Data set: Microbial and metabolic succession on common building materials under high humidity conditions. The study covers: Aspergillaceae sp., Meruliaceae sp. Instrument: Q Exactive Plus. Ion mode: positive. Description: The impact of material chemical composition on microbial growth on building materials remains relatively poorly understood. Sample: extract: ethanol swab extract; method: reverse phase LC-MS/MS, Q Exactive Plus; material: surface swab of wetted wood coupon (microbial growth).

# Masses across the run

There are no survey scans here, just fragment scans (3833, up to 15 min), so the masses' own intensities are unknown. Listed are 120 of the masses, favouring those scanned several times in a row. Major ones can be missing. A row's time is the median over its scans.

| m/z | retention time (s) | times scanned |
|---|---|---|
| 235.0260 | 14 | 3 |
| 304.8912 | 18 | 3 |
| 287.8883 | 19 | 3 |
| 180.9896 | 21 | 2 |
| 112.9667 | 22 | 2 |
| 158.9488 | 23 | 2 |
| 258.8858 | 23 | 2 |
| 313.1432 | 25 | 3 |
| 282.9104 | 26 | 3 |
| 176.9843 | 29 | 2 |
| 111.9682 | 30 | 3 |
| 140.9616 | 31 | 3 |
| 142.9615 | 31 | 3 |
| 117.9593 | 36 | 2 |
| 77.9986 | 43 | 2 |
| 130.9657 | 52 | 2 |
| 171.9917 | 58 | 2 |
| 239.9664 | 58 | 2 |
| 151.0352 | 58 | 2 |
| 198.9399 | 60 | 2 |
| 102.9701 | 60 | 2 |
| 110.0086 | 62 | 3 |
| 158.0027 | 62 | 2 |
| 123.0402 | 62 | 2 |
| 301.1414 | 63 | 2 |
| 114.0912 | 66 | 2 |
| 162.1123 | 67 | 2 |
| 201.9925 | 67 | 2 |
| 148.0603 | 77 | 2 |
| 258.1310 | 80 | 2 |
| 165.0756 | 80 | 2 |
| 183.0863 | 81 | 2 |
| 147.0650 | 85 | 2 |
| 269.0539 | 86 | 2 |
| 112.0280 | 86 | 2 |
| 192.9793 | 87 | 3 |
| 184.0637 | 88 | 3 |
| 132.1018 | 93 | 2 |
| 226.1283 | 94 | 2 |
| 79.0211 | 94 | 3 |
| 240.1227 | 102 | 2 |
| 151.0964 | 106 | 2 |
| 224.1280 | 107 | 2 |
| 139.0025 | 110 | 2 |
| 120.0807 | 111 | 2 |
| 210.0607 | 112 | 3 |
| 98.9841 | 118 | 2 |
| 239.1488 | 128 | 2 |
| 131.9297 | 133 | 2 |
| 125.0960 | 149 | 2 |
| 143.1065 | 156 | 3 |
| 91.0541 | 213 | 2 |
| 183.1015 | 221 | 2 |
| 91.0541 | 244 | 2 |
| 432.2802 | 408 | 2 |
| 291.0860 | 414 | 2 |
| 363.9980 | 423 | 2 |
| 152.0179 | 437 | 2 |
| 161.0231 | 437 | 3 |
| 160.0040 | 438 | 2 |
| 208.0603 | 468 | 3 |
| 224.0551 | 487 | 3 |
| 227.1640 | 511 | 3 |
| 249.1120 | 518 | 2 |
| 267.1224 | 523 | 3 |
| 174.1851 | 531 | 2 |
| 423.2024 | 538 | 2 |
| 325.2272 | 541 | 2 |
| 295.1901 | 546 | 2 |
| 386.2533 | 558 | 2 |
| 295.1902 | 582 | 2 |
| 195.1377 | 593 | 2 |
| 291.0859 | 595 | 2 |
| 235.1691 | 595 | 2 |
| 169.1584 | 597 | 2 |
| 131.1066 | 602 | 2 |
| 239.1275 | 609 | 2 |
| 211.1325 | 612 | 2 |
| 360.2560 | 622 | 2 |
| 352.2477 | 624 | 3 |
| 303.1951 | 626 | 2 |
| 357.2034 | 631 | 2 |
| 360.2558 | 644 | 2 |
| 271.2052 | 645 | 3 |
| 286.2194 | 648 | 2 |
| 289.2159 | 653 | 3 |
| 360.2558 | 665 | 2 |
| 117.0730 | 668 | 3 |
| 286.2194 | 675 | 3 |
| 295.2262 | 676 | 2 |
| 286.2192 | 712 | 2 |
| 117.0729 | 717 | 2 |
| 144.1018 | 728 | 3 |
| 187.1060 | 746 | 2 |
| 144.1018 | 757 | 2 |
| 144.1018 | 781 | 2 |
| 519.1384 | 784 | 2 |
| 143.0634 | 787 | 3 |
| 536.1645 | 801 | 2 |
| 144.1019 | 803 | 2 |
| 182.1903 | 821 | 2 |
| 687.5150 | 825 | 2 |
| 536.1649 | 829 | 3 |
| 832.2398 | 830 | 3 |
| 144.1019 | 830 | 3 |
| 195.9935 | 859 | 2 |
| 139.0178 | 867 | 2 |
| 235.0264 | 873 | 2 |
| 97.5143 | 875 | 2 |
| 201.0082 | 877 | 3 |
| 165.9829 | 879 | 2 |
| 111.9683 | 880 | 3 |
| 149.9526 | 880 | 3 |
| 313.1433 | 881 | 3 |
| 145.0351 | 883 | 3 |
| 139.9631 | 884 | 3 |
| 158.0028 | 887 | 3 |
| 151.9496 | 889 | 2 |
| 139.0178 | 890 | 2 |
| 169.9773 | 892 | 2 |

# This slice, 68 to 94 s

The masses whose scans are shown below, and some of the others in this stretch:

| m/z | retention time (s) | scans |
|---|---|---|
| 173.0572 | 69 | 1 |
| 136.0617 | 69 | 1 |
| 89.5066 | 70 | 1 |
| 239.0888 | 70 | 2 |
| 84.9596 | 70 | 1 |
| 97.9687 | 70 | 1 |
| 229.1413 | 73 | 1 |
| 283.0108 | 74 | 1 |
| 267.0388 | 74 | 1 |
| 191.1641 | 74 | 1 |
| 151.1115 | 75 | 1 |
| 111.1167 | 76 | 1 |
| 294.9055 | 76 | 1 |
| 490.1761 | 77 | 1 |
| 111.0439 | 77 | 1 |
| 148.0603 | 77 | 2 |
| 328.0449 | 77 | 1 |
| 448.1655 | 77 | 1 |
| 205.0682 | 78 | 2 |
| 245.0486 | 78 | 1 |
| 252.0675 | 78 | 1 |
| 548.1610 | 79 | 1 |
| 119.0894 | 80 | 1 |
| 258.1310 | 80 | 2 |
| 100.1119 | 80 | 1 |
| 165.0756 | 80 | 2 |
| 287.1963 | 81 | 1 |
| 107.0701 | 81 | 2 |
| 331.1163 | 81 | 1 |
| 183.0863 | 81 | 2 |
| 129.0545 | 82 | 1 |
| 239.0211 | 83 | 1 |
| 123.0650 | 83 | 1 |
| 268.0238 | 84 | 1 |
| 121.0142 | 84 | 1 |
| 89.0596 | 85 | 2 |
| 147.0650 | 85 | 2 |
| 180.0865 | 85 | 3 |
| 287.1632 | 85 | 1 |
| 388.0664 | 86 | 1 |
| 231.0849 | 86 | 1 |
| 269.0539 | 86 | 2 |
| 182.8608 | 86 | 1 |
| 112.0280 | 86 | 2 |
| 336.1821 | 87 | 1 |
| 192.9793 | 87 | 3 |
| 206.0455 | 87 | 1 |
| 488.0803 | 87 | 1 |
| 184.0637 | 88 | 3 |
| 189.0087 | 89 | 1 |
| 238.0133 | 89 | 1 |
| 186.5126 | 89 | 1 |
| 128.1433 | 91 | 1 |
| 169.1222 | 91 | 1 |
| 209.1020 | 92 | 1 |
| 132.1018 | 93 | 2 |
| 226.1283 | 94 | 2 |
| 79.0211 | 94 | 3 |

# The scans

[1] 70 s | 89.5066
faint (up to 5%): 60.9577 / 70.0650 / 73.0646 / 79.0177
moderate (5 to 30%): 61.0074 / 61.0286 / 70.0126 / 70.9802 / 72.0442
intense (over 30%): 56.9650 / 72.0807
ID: No annotation.

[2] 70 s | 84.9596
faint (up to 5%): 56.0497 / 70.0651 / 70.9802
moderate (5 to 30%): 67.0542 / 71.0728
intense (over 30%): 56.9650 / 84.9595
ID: Mass differences fit CO to 56.9650.

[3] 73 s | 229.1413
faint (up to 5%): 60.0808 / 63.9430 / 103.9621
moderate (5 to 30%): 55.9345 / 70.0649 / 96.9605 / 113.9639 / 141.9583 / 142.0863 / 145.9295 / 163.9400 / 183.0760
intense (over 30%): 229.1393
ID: Low-mass fragments fit 70.0649 C4H8N+, 60.0808 C3H10N+. Possible markers: 70.0649 (proline immonium).

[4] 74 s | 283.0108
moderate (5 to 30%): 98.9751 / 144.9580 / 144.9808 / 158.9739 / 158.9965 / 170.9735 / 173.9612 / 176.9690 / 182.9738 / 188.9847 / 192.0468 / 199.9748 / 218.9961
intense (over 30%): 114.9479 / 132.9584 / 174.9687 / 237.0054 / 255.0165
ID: Likely inorganic or metal-containing ion.

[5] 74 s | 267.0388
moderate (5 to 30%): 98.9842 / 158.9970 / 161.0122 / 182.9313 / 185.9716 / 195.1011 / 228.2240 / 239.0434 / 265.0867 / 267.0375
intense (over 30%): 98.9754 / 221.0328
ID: Likely calcium adduct ion: CaC7H15O8+.

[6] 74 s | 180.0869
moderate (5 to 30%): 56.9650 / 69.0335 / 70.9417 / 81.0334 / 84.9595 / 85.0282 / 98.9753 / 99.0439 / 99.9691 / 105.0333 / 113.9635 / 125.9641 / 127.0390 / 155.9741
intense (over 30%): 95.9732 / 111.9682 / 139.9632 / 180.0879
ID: Ion C6H14NO5+, likely [M+NH4]+ of C6H10O5; structure open. Some main peaks are unassigned, so the spectrum may be mixed.

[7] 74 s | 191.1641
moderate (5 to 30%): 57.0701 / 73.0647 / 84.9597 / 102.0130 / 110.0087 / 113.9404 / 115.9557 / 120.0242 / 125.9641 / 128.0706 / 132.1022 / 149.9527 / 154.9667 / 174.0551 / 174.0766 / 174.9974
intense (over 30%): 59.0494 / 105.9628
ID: Ion C10H23O3+, likely [M+H]+ of C10H22O3; structure open. Some main peaks are unassigned, so the spectrum may be mixed.

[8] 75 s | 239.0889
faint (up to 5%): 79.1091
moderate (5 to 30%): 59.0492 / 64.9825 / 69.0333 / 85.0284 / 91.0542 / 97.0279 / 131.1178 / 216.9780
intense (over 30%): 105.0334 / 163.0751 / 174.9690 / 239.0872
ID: Tentatively Lactone G (AA-DEG), O=C1CCCCC(=O)OCCOCCO1 (C10H16O5, [M+Na]+). Another ion of the same compound would help confirm this.
Fragment ions:
- 59.0492 C3H7O+
- 69.0333 C4H5O+
- 85.0284 C4H5O2+
- 91.0542 C7H7+
- 97.0279 C5H5O2+
- 105.0334 C7H5O+
- 163.0751 C10H11O2+
- 239.0872 precursor

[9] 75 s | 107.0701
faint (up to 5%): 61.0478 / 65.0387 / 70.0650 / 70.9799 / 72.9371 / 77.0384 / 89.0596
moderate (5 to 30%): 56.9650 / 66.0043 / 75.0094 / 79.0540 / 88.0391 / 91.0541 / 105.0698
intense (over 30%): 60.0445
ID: Ion C4H11O3+, likely [M+H]+ of C4H10O3; structure open. Some main peaks are unassigned, so the spectrum may be mixed.

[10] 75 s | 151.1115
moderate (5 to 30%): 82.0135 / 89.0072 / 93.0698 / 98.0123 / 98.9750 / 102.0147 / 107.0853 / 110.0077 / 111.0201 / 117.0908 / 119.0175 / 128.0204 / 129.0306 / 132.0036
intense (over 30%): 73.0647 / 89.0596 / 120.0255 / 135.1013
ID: Tentative composition C10H15O+. Some main peaks are unassigned, so the spectrum may be mixed.

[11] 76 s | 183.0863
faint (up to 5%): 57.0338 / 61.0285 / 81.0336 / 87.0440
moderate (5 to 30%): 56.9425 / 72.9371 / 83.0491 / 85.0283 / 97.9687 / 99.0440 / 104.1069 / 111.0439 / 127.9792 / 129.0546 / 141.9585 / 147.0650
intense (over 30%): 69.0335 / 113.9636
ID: Composition C6H15O6+; not identified further. Some main peaks are unassigned, so the spectrum may be mixed.

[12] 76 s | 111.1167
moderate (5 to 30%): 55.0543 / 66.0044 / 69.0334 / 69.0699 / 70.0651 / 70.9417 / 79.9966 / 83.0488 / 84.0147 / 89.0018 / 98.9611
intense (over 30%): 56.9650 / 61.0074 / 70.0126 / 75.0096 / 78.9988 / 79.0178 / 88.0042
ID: Mass differences fit C3H6 to 69.0699, C4H8 to 55.0543. Low-mass fragments fit 69.0699 C5H9+, 55.0543 C4H7+.

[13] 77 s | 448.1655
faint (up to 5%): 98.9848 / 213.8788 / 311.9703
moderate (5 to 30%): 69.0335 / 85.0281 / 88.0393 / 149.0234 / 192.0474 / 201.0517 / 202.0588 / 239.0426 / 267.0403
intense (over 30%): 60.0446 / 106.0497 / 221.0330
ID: Low-mass fragments fit 106.0497 C3H8NO3+, 88.0393 C3H6NO2+, 85.0281 C4H5O2+, 69.0335 C4H5O+, 60.0446 C2H6NO+.

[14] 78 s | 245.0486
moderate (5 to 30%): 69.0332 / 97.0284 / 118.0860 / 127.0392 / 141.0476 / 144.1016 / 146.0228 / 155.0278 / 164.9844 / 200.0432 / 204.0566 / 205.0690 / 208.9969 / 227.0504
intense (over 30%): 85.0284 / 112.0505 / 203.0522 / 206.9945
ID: Low-mass fragments fit 127.0392 C6H7O3+, 97.0284 C5H5O2+, 85.0284 C4H5O2+.

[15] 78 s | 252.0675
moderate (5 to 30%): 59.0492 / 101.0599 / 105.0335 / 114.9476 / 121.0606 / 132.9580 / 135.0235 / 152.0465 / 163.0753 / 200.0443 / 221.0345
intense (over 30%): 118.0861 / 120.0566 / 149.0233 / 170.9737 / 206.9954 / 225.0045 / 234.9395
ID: Low-mass fragments fit 101.0599 C5H9O2+, 59.0492 C3H7O+.

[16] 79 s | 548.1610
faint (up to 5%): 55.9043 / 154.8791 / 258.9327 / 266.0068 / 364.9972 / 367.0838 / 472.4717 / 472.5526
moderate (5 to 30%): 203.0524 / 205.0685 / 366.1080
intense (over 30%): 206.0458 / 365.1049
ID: Unknown.

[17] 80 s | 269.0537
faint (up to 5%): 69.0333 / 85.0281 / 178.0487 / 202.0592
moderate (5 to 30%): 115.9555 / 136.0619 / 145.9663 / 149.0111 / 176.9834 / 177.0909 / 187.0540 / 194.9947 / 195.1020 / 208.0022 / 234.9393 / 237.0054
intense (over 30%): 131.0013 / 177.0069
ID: Likely calcium adduct ion: CaC7H17O8+.

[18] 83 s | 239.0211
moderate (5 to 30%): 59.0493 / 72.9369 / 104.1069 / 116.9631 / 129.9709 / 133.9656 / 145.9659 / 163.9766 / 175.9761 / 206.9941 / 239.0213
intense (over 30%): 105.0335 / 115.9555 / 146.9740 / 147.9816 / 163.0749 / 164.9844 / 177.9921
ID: Likely iron adduct ion: FeC6H15O6+.

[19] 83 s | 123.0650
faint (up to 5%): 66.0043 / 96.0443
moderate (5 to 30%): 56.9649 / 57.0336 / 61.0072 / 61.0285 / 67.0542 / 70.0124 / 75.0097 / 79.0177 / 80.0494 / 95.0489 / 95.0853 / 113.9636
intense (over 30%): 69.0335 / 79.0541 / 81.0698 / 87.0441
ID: Mass differences fit 2 H2O to 87.0441, 3 H2O to 69.0335. Low-mass fragments fit 80.0494 C5H6N+, 61.0285 C2H5O2+, 57.0336 C3H5O+.

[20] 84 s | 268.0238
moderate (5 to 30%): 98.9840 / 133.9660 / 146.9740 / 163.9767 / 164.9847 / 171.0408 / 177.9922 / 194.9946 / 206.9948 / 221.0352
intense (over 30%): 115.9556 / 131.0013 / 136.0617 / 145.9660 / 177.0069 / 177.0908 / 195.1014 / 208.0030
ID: Mass differences fit C2H4O2 to 208.0030.

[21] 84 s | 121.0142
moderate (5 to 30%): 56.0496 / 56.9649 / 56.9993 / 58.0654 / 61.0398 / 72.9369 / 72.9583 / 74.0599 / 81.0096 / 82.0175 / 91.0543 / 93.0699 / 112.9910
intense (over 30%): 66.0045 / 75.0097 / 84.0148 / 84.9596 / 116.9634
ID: Mass differences fit CH2O2 to 75.0097.

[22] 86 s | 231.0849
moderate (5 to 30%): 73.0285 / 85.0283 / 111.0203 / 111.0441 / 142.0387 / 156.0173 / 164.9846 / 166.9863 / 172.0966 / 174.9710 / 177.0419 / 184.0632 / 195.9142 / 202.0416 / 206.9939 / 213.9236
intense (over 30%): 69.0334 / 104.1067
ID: Low-mass fragments fit 111.0441 C6H7O2+, 85.0283 C4H5O2+, 73.0285 C3H5O2+.

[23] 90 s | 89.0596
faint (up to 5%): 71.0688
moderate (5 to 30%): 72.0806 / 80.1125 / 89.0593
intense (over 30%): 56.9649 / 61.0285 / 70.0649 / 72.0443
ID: Mass differences fit C2H4 to 61.0285. Low-mass fragments fit 61.0285 C2H5O2+.

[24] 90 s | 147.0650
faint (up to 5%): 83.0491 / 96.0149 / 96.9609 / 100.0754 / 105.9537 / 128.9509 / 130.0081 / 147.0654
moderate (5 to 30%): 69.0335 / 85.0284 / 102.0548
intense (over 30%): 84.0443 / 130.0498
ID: Tentative composition C6H11O4+. May be an in-source fragment. Some main peaks are unassigned, so the spectrum may be mixed.

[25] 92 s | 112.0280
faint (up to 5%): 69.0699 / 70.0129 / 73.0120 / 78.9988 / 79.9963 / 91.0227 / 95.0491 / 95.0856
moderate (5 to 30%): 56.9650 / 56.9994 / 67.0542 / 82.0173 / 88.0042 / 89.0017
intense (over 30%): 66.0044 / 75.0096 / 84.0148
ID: Mass differences fit CH2O to 82.0173.

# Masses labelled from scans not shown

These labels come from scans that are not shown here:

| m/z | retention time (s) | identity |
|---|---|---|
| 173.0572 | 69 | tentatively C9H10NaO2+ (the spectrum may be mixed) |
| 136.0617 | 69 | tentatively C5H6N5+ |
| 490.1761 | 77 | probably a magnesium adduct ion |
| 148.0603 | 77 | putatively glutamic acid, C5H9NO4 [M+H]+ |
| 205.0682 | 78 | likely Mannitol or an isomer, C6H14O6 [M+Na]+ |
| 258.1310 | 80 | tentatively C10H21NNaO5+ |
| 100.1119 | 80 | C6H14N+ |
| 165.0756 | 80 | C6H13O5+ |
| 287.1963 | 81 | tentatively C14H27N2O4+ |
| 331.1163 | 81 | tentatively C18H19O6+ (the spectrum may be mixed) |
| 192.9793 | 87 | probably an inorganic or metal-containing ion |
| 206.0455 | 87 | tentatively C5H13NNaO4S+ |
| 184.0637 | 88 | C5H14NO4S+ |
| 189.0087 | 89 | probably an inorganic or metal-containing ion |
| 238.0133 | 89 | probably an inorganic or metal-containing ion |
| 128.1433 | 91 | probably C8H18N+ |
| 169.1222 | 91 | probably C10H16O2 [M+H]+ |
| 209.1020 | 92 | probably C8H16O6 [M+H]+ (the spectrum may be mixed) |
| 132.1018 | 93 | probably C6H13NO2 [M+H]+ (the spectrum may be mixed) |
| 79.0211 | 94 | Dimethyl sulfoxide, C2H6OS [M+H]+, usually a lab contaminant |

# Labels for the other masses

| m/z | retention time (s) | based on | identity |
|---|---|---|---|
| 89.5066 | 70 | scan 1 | unlabelled |
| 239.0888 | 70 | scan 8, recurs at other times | tentatively Lactone G (AA-DEG), C10H16O5 [M+Na]+, usually a lab contaminant (perhaps background, or a peak's tail) |
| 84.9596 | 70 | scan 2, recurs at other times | unlabelled (perhaps background, or a peak's tail) |
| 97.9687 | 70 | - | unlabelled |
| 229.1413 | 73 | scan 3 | unlabelled |
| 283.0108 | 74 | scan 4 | probably an inorganic or metal-containing ion |
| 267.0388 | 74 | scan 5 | probably a calcium adduct ion |
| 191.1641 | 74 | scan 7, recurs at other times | probably C10H22O3 [M+H]+ (the spectrum may be mixed) (perhaps background, or a peak's tail) |
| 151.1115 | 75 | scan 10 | tentatively C10H15O+ (the spectrum may be mixed) |
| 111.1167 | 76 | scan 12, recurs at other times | unlabelled (perhaps background, or a peak's tail) |
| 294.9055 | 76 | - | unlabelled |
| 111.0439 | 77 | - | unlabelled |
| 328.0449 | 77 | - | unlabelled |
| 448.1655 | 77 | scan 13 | unlabelled |
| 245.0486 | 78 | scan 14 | unlabelled |
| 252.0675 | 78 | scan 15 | unlabelled |
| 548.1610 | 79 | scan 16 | unlabelled |
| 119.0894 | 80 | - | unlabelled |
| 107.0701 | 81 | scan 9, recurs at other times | probably C4H10O3 [M+H]+ (the spectrum may be mixed) (perhaps background, or a peak's tail) |
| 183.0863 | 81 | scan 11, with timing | probably [M+H]+ of the molecule that gives 205.0682 (likely Mannitol or an isomer) |
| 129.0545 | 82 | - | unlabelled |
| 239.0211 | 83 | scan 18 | probably an iron adduct ion |
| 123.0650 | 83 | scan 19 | unlabelled |
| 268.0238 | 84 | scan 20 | unlabelled |
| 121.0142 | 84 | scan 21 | unlabelled |
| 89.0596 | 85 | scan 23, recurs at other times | unlabelled (perhaps background, or a peak's tail) |
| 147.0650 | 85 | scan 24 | tentatively C6H11O4+ (the spectrum may be mixed) |
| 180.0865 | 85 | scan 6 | probably C6H10O5 [M+NH4]+ (the spectrum may be mixed) |
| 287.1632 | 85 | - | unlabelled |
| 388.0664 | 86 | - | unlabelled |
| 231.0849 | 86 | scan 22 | unlabelled |
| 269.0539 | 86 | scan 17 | probably a calcium adduct ion |
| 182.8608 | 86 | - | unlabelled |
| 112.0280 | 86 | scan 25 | unlabelled |
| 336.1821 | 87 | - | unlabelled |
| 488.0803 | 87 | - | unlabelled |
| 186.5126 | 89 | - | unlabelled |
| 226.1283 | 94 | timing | probably [M+NH4]+ of the molecule that gives 209.1020 (C8H16O6) |

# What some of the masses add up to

- At 78 s, 2 masses probably come from one molecule, likely Mannitol or an isomer (C6H14O6): 205.0682 [M+Na]+ and 183.0863 [M+H]+.
- At 92 s, 2 masses probably come from one molecule, C8H16O6: 209.1020 [M+H]+ and 226.1283 [M+NH4]+.